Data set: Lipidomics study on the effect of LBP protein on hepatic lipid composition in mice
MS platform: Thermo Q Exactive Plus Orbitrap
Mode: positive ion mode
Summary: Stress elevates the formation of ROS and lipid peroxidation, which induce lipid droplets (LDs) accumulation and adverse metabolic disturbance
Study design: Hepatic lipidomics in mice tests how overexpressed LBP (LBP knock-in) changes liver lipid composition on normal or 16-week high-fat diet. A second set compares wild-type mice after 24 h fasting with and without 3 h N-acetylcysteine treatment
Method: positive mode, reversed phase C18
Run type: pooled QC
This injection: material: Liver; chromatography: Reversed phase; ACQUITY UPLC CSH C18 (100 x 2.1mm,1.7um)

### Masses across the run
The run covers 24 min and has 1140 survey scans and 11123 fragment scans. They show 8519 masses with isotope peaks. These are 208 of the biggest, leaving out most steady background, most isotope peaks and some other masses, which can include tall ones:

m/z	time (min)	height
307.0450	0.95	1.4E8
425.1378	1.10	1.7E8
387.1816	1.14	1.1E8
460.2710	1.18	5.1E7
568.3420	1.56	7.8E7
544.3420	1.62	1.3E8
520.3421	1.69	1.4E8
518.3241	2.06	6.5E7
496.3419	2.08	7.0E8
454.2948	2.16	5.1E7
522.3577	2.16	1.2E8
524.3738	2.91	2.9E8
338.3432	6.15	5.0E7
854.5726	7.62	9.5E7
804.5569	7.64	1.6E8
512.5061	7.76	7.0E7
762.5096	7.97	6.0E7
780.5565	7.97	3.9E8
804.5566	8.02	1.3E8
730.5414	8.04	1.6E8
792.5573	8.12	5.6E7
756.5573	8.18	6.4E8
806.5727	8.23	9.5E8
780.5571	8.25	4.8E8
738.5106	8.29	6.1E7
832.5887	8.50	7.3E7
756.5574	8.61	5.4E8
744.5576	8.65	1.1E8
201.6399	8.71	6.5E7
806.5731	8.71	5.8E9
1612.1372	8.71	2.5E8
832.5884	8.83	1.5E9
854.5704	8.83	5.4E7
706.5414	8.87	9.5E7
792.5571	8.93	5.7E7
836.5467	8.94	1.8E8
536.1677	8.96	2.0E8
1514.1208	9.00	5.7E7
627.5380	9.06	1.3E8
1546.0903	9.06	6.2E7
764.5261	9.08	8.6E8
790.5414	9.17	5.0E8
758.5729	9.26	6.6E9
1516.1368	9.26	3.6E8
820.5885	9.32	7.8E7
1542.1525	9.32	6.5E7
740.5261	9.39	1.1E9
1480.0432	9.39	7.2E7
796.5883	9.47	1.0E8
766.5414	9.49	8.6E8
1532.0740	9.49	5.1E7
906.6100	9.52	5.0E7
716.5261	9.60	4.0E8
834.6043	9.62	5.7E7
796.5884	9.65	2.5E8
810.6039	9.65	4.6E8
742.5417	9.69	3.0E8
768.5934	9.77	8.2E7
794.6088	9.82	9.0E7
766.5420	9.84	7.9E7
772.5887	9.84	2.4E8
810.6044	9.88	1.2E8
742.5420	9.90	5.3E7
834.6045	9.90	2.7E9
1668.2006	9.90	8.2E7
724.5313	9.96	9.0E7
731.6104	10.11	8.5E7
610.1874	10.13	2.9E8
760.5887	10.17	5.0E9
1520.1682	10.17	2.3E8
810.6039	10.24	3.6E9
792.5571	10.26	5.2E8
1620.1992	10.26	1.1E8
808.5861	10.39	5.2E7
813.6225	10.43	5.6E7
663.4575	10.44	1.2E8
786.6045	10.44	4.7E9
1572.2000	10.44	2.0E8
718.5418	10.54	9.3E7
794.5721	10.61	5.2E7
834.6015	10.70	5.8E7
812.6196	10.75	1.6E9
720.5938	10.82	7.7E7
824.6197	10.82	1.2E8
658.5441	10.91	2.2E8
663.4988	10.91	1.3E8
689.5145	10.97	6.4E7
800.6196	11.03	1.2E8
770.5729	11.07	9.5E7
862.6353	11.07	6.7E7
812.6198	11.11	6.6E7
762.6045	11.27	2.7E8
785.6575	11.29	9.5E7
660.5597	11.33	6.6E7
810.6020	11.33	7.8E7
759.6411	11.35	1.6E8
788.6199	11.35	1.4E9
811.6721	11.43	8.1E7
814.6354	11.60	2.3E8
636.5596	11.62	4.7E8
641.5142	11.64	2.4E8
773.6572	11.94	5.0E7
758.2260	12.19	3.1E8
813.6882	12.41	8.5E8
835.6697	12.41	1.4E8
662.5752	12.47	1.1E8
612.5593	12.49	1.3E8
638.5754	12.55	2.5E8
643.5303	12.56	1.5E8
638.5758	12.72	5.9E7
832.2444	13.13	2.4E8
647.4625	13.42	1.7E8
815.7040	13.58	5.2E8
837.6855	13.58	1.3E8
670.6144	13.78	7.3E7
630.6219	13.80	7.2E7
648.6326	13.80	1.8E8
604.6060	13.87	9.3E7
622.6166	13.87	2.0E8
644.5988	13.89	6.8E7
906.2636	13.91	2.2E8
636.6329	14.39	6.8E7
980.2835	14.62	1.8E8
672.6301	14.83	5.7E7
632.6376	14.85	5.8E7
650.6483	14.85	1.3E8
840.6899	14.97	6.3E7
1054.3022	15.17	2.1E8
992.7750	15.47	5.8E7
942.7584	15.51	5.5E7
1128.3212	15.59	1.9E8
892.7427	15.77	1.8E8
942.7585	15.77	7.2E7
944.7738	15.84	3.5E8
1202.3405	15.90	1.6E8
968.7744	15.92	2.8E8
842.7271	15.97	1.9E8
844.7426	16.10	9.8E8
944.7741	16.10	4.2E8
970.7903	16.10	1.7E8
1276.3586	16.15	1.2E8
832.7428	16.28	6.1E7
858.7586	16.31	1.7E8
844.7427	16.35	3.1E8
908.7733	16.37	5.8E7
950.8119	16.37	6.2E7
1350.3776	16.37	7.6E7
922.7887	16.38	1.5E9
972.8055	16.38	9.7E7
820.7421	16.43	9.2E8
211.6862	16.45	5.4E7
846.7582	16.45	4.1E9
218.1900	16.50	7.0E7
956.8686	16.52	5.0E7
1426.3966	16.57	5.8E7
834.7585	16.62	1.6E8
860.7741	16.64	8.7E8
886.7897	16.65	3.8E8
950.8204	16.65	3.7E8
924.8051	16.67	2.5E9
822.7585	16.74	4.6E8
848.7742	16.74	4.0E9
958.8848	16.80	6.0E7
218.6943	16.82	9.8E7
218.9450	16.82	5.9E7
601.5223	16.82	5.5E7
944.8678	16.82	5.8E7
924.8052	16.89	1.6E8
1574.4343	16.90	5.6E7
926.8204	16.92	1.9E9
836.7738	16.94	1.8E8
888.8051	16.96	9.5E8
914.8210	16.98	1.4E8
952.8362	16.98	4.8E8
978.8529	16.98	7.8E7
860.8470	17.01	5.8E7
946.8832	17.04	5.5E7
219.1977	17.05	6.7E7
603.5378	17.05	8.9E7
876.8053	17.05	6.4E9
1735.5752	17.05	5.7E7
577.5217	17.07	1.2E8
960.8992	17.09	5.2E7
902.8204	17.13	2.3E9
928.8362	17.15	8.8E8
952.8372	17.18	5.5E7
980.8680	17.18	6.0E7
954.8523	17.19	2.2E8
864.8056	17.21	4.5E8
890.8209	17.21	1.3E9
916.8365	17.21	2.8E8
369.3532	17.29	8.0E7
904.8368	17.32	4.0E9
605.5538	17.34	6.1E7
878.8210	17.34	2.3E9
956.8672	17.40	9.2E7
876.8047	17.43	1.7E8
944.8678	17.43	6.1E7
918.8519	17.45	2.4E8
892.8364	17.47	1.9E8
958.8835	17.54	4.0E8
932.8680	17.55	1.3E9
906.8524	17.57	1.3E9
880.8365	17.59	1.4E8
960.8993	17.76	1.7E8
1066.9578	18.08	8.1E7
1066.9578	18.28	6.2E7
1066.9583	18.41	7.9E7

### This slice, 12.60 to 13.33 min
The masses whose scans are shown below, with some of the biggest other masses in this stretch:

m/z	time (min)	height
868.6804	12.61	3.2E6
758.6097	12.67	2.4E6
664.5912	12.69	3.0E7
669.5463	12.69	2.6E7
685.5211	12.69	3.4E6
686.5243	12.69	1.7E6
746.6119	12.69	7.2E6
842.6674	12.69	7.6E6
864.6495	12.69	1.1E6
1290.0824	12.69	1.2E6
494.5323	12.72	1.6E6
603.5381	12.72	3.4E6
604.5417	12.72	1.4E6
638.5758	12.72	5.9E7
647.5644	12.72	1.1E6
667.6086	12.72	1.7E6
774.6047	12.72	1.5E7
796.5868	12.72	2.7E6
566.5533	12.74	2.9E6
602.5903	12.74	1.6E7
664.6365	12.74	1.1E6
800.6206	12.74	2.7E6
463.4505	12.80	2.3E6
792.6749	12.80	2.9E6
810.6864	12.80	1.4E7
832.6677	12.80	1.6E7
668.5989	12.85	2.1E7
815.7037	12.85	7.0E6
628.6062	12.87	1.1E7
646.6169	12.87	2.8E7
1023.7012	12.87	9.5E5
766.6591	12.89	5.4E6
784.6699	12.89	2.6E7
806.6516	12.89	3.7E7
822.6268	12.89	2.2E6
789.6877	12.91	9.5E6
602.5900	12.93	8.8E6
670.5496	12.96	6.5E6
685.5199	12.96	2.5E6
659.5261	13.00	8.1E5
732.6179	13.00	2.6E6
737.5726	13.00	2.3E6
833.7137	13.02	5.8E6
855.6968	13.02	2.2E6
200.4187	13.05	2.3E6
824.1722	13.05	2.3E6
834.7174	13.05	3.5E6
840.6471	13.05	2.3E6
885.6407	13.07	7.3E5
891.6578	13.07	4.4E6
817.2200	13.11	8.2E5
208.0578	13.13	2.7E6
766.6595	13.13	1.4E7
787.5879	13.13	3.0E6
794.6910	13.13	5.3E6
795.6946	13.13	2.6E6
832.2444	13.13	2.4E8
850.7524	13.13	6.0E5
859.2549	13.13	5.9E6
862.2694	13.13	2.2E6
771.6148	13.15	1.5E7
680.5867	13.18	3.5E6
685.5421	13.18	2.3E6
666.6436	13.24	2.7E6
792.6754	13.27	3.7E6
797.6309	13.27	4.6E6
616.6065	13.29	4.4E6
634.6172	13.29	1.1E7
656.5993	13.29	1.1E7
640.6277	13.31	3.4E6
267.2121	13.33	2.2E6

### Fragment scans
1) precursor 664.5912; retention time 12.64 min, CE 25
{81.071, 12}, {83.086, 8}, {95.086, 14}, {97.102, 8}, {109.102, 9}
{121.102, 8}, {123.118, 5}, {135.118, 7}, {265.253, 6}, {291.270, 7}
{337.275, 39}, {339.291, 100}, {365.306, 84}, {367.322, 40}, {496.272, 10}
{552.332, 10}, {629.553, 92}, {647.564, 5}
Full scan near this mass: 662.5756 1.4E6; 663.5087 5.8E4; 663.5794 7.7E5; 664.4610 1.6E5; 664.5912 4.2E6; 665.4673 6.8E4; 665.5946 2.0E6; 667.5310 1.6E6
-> Fragments are those of a diacylglycerol. Mass fits DG 38:3, C41H74O5, as [M+NH4]+.
Fragment ions: 629.553 C41H73O4+; 291.270 C20H35O+; 135.118 C10H15+; 123.118 C9H15+; 121.102 C9H13+; 109.102 C8H13+; 97.102 C7H13+; 95.086 C7H11+; 83.086 C6H11+; 81.071 C6H9+

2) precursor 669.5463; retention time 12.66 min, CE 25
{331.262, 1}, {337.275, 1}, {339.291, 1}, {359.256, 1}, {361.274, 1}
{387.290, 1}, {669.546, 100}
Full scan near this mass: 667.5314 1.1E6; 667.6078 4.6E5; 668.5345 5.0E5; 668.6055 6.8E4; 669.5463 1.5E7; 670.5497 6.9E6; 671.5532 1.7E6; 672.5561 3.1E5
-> Elutes with scan 1, and together they fit one molecule, C41H74O5, as [M+NH4]+ there and [M+Na]+ here. The ion is then C41H74NaO5+.
Fragment ions: 669.546 C41H74NaO5+ precursor; 387.290 C23H40NaO3+; 361.274 C21H38NaO3+; 337.275 C19H38NaO3+; 331.262 C20H36NaO2+

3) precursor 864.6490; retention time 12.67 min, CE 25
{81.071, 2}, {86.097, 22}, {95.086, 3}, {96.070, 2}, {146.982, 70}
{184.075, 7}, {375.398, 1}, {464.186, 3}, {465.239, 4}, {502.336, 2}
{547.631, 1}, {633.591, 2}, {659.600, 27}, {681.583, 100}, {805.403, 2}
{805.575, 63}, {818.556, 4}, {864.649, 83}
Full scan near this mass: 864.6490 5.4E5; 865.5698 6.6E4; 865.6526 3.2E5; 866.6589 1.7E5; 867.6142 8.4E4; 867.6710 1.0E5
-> Likely formula C48H92NO8P ([M+Na]+, ion C48H92NNaO8P+). (p = 0.87). Likely class: Glycerophospholipids.
Fragment ions: 864.649 C48H92NNaO8P+ precursor; 146.982 C2H5NaO4P+; 86.097 C5H12N+

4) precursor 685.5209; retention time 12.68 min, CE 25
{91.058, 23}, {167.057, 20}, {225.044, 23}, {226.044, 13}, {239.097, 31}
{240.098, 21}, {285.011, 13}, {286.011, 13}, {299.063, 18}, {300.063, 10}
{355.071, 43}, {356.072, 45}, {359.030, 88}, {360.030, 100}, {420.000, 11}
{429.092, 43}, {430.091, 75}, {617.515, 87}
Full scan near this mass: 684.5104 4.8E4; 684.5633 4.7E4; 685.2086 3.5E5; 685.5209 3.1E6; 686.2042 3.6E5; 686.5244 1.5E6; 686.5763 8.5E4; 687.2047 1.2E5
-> Elutes with scan 1, and the two masses fit one molecule, C41H74O5, as [M+NH4]+ there and [M+K]+ here. So this ion is probably C41H74KO5+.

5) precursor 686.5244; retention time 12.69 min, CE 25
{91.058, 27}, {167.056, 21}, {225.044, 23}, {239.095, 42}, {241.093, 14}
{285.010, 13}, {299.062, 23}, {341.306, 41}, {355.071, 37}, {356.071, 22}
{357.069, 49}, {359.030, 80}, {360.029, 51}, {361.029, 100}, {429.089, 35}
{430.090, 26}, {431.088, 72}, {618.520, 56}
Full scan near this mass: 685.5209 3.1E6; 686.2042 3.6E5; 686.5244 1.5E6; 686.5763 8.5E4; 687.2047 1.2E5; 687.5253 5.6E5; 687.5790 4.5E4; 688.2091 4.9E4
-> Unassigned.

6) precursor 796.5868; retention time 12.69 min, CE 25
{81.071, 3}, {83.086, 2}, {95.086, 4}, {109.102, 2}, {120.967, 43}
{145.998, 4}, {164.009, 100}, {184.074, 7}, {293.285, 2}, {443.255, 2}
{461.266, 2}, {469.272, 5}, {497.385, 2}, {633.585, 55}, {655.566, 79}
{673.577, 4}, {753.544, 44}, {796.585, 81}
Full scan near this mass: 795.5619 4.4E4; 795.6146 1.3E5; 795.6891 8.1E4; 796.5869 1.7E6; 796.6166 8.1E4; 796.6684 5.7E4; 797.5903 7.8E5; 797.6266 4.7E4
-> Best ion formula, uncertain: C43H84NNaO8P+.

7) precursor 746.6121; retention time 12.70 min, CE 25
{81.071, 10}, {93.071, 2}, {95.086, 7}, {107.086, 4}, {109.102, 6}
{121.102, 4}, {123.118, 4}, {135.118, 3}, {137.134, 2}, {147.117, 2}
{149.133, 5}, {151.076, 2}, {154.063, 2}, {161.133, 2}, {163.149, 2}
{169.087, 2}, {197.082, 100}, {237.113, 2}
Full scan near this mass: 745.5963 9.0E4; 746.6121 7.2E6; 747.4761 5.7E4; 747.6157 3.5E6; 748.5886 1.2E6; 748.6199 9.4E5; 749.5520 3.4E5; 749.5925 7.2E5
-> [M+NH4]+ of C49H76O4; a weak lead is ubiquinol-8, COc1c(O)c(C)c(CC=C(C)CCC=C(C)CCC=C(C)CCC=C(C)CCC=C(C)CCC=C(C)CCC=C(C)CCC=C(C)C)c(O)c1OC or something close to it. (p = 0.52). Likely class: Prenol lipids.
Fragment ions: 197.082 C10H13O4+; 149.133 C11H17+; 121.102 C9H13+; 109.102 C8H13+; 95.086 C7H11+; 81.071 C6H9+
Structure candidates for C49H76O4 [M+NH4]+, most likely first: ubiquinol-8, COc1c(O)c(C)c(CC=C(C)CCC=C(C)CCC=C(C)CCC=C(C)CCC=C(C)CCC=C(C)CCC=C(C)CCC=C(C)C)c(O)c1OC 50%; not listed 50%

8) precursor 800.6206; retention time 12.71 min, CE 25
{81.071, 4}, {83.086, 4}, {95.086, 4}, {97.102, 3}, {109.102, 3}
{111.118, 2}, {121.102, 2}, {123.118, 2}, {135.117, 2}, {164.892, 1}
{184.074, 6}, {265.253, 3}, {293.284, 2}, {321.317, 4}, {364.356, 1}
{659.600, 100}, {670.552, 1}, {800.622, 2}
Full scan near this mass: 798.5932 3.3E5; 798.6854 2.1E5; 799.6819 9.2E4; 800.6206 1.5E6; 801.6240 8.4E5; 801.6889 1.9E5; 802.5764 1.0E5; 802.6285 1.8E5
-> Ion formula C45H87NO8P+; adduct and structure open.

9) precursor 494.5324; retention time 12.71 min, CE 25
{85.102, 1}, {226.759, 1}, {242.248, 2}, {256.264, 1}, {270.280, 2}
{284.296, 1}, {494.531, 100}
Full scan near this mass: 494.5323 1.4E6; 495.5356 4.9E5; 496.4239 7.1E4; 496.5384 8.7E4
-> Best ion formula, uncertain: C33H68NO+. A better scan would help confirm this.

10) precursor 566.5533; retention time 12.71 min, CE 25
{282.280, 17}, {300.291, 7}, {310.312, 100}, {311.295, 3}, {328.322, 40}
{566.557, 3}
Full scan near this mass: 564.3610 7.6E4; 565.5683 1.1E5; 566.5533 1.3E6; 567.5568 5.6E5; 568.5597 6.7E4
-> Ion formula C36H72NO3+; adduct and structure open.

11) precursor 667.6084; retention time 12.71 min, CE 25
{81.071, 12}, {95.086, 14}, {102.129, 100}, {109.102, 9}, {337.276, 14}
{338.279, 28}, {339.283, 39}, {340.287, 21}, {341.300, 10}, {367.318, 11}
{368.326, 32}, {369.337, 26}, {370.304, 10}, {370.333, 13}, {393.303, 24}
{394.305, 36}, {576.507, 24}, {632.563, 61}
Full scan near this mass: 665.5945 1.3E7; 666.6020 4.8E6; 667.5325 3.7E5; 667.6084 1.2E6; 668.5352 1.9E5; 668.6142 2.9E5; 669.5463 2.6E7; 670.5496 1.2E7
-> By mass alone: 109.102 C8H13+, 102.129 C6H16N+, 95.086 C7H11+, 81.071 C6H9+.

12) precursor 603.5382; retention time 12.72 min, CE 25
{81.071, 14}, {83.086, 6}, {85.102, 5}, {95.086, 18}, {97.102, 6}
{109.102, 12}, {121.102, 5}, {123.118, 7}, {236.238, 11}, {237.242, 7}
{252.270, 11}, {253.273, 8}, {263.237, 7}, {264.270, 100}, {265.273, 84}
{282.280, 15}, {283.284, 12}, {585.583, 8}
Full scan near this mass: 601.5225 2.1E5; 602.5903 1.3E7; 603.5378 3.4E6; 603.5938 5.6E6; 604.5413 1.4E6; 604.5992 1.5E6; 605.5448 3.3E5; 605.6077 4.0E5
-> By mass alone: 123.118 C9H15+, 109.102 C8H13+, 97.102 C7H13+, 95.086 C7H11+, 83.086 C6H11+, 81.071 C6H9+. The spectrum may be mixed.

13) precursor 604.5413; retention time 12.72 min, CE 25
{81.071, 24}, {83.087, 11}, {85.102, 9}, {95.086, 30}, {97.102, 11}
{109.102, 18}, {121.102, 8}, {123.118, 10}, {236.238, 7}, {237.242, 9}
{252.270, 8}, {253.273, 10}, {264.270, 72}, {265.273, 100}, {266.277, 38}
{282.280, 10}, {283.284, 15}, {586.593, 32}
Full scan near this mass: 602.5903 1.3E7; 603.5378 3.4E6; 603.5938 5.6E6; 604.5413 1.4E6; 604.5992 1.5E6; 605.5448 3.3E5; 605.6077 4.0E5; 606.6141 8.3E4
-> Best ion formula, uncertain: C39H71O4+. The selected precursor is its M+1 isotope peak. The spectrum may be mixed.

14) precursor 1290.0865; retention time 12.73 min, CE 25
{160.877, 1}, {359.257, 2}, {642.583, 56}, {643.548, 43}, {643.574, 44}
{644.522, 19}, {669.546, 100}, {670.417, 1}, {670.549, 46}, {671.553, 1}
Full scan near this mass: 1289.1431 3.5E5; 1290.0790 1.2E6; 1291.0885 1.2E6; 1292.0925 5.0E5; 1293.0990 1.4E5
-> Best ion formula, uncertain: C82H145O10+. This ion alone may not settle the call. Much of the strong signal is not assigned to this ion.

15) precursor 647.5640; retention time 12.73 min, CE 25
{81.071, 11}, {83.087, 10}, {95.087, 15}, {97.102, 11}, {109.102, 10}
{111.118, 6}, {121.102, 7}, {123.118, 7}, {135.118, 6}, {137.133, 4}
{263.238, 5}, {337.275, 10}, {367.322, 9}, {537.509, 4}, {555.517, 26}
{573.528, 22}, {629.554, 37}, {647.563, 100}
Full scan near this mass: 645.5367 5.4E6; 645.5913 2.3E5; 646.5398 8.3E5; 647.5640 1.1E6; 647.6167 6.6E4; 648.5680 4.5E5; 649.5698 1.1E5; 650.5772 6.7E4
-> Elutes with scan 1, and the two masses fit one molecule, C41H74O5, as [M+NH4]+ there and [M+H]+ here. The ion is then C41H75O5+.
Fragment ions: 647.563 C41H75O5+ precursor; 629.554 C41H73O4+; 573.528 C38H69O3+; 555.517 C38H67O2+; 537.509 C38H65O+; 137.133 C10H17+; 135.118 C10H15+; 123.118 C9H15+; 121.102 C9H13+; 111.118 C8H15+; 109.102 C8H13+; 97.102 C7H13+; 95.087 C7H11+; 83.087 C6H11+; 81.071 C6H9+

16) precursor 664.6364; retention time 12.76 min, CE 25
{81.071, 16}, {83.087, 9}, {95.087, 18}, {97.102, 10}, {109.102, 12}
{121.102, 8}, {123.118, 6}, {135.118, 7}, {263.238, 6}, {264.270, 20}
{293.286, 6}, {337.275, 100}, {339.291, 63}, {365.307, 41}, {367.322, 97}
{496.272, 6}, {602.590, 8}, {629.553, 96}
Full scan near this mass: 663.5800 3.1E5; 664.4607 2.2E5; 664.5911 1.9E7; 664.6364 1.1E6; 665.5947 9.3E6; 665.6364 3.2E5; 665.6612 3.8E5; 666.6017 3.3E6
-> By mass alone: 135.118 C10H15+, 123.118 C9H15+, 121.102 C9H13+, 109.102 C8H13+, 97.102 C7H13+, 95.087 C7H11+, 83.087 C6H11+, 81.071 C6H9+. The spectrum may be mixed.

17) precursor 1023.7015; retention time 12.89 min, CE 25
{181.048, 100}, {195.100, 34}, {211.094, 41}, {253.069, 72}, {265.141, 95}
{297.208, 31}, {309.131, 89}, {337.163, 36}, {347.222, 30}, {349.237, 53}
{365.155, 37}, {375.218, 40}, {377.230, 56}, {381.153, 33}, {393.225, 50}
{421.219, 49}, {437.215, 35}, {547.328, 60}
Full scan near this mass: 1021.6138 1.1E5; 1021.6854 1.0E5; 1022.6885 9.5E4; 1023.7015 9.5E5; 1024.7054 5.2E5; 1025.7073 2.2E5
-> Not annotated.

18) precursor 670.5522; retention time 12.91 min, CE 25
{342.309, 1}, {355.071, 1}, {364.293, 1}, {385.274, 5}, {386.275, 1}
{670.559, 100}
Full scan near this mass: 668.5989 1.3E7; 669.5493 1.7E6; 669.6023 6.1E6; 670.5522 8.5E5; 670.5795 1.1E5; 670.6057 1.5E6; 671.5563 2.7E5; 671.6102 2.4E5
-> Best ion formula, uncertain: C43H73O5+. The selected precursor is its M+1 isotope peak. The spectrum may be mixed.

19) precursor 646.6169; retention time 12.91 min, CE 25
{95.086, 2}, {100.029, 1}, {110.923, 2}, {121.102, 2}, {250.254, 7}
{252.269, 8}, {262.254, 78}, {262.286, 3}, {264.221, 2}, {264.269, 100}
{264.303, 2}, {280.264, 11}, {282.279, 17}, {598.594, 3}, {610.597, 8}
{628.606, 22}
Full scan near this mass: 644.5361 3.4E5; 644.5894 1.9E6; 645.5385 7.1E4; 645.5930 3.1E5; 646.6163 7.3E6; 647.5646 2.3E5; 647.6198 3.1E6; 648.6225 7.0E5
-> Best ion formula, uncertain: C42H80NO3+. A better scan would help confirm this.

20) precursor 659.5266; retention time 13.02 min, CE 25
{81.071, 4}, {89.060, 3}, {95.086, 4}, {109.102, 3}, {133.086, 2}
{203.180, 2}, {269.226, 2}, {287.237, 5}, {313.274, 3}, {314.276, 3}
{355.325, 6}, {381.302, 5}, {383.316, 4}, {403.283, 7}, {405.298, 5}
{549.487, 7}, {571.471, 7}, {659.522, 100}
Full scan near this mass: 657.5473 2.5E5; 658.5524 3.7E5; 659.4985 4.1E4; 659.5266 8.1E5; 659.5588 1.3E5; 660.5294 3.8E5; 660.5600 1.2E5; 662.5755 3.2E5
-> By mass alone: 109.102 C8H13+, 95.086 C7H11+, 89.060 C4H9O2+, 81.071 C6H9+.

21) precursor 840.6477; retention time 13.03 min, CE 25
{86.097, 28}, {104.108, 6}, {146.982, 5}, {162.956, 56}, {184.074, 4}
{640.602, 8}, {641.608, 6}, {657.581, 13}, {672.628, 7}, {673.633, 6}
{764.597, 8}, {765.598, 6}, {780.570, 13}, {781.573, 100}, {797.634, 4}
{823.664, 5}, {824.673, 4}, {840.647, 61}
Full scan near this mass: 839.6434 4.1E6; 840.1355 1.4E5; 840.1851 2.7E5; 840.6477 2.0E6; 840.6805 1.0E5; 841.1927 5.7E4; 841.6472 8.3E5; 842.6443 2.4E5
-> By mass alone: 104.108 C5H14NO+, 86.097 C5H12N+.

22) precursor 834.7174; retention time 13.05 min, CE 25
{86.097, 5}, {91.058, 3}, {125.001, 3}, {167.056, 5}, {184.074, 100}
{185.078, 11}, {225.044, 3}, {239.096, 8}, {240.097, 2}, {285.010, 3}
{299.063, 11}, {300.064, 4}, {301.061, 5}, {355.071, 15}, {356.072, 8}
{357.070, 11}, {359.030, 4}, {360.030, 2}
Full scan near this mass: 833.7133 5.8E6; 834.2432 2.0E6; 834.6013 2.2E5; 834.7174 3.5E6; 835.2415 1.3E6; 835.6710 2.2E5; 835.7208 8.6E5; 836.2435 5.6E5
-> Likely siloxane background ion. A better scan would help confirm this. (p = 0.93)

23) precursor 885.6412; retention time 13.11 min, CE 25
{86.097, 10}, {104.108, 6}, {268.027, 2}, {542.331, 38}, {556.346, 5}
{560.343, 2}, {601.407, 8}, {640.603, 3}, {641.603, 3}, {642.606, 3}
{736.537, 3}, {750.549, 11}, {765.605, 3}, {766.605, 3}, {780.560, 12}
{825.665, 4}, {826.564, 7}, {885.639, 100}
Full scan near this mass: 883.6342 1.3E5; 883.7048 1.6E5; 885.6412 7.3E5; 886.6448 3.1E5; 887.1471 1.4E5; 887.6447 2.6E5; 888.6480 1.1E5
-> By mass alone: 104.108 C5H14NO+, 86.097 C5H12N+.

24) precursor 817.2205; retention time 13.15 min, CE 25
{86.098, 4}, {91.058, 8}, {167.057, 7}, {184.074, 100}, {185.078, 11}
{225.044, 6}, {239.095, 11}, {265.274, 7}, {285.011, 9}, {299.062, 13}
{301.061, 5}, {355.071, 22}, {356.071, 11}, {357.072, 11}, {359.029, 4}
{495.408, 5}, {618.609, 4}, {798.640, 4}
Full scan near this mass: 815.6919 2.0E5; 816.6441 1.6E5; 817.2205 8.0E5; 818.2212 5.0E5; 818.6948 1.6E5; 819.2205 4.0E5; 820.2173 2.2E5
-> Likely siloxane background ion. A better scan would help confirm this. (p = 0.93)

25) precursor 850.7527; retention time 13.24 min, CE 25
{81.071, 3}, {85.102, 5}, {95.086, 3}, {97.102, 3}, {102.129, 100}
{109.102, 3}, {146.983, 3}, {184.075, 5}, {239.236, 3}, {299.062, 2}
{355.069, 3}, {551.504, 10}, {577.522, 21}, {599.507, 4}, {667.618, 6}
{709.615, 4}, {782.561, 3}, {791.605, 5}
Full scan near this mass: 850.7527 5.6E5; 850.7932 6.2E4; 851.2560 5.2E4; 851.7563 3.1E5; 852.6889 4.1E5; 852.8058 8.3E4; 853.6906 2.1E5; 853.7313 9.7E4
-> By mass alone: 102.129 C6H16N+, 85.102 C6H13+.

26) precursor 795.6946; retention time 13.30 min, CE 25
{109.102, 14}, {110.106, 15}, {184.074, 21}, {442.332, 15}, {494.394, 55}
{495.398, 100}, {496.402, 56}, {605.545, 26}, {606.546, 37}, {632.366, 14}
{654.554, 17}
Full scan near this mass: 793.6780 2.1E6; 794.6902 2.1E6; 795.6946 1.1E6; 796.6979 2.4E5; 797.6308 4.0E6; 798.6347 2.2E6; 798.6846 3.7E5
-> Ion formula C48H92NO7+; adduct and structure open. The selected precursor is its M+1 isotope peak.

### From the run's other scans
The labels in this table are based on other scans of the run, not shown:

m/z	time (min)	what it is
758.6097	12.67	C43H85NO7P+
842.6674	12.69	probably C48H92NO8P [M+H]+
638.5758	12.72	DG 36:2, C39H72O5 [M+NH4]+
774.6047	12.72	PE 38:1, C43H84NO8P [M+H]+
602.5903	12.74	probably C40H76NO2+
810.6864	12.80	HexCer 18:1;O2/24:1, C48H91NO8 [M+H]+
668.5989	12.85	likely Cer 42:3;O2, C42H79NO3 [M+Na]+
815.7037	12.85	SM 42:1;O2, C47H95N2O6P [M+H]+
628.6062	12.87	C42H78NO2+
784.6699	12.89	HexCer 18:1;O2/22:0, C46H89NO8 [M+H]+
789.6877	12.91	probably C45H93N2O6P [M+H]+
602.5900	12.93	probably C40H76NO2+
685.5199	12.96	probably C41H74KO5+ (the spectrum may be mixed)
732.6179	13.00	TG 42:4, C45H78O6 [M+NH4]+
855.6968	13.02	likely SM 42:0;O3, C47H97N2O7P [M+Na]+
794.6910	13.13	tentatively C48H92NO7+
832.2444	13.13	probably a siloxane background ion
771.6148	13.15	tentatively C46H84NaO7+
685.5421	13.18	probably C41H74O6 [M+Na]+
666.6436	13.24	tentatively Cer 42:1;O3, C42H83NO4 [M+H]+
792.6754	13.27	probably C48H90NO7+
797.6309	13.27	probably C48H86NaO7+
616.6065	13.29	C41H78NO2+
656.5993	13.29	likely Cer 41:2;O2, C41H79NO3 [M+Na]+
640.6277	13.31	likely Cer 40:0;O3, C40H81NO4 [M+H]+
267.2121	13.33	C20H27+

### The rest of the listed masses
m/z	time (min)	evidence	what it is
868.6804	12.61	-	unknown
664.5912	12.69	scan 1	DG 38:3, C41H74O5 [M+NH4]+
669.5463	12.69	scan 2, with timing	probably [M+Na]+ of the molecule that gives 664.5912 (DG 38:3)
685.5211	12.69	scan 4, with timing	probably [M+K]+ of the molecule that gives 664.5912 (DG 38:3)
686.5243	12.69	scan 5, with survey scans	probably an isotope peak of 685.5211
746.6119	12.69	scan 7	tentatively ubiquinol-8 or an isomer, C49H76O4 [M+NH4]+
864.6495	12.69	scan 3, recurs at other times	probably C48H92NO8P [M+Na]+ (perhaps background, or a peak's tail)
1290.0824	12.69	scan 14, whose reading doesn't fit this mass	unknown
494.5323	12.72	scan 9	tentatively C33H68NO+
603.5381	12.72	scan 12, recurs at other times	unknown (perhaps background, or a peak's tail)
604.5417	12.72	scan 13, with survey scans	probably an isotope peak of 603.5381
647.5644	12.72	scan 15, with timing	probably [M+H]+ of the molecule that gives 664.5912 (DG 38:3)
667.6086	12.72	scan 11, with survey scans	probably an isotope peak of 664.5912
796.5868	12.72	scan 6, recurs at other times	tentatively C43H84NNaO8P+ (perhaps background, or a peak's tail)
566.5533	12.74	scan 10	probably C36H72NO3+
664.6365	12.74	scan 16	unknown
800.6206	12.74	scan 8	probably C45H87NO8P+
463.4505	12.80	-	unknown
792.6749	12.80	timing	probably [M+H-H2O]+ of the molecule that gives 810.6864 (HexCer 18:1;O2/24:1)
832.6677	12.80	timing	probably [M+Na]+ of the molecule that gives 810.6864 (HexCer 18:1;O2/24:1)
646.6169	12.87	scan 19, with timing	probably [M+H]+ of the molecule that gives 668.5989 (likely Cer 42:3;O2)
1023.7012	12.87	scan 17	unknown
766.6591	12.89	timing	probably [M+H-H2O]+ of the molecule that gives 784.6699 (HexCer 18:1;O2/22:0)
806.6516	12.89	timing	probably [M+Na]+ of the molecule that gives 784.6699 (HexCer 18:1;O2/22:0)
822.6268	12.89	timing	probably [M+K]+ of the molecule that gives 784.6699 (HexCer 18:1;O2/22:0)
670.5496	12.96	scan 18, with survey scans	probably an isotope peak of 669.5462
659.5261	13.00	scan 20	unknown
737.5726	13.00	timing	probably [M+Na]+ of the molecule that gives 732.6179 (TG 42:4)
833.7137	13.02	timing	probably [M+H]+ of the molecule that gives 855.6968 (likely SM 42:0;O3)
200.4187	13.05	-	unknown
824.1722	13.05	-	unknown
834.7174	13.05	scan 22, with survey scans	probably an isotope peak of 833.7137
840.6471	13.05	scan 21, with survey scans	probably an isotope peak of 839.6432
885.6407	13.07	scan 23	unknown
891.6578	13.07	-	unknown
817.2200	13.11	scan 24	probably a siloxane background ion
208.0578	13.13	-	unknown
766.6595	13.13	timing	probably [M+NH4]+ of the molecule that gives 771.6148 (tentatively C46H84O7)
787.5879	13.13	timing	probably [M+K]+ of the molecule that gives 771.6148 (tentatively C46H84O7)
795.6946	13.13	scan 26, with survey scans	probably an isotope peak of 794.6910
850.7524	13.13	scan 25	unknown
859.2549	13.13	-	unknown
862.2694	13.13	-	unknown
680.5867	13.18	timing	probably [M+NH4]+ of the molecule that gives 685.5421 (C41H74O6)
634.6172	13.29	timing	probably [M+H]+ of the molecule that gives 656.5993 (likely Cer 41:2;O2)

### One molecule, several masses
- At 12.69 min, 4 masses probably come from one molecule, DG 38:3 (C41H74O5): 664.5912 [M+NH4]+, 647.5644 [M+H]+, 669.5463 [M+Na]+ and 685.5211 [M+K]+.
- At 12.80 min, 3 masses probably come from one molecule, HexCer 18:1;O2/24:1 (C48H91NO8): 810.6864 [M+H]+, 832.6677 [M+Na]+ and 792.6749 [M+H-H2O]+.
- At 12.85 min, 2 masses probably come from one molecule, likely Cer 42:3;O2 (C42H79NO3): 668.5989 [M+Na]+ and 646.6169 [M+H]+.
- At 12.89 min, 4 masses probably come from one molecule, HexCer 18:1;O2/22:0 (C46H89NO8): 784.6699 [M+H]+, 806.6516 [M+Na]+, 822.6268 [M+K]+ and 766.6591 [M+H-H2O]+.
- At 13.00 min, 2 masses probably come from one molecule, TG 42:4 (C45H78O6): 732.6179 [M+NH4]+ and 737.5726 [M+Na]+.
- At 13.02 min, 2 masses probably come from one molecule, likely SM 42:0;O3 (C47H97N2O7P): 855.6968 [M+Na]+ and 833.7137 [M+H]+.
- At 13.15 min, 3 masses probably come from one molecule, C46H84O7: 771.6148 [M+Na]+, 766.6595 [M+NH4]+ and 787.5879 [M+K]+.
- At 13.18 min, 2 masses probably come from one molecule, C41H74O6: 685.5421 [M+Na]+ and 680.5867 [M+NH4]+.
- At 13.29 min, 2 masses probably come from one molecule, likely Cer 41:2;O2 (C41H79NO3): 656.5993 [M+Na]+ and 634.6172 [M+H]+.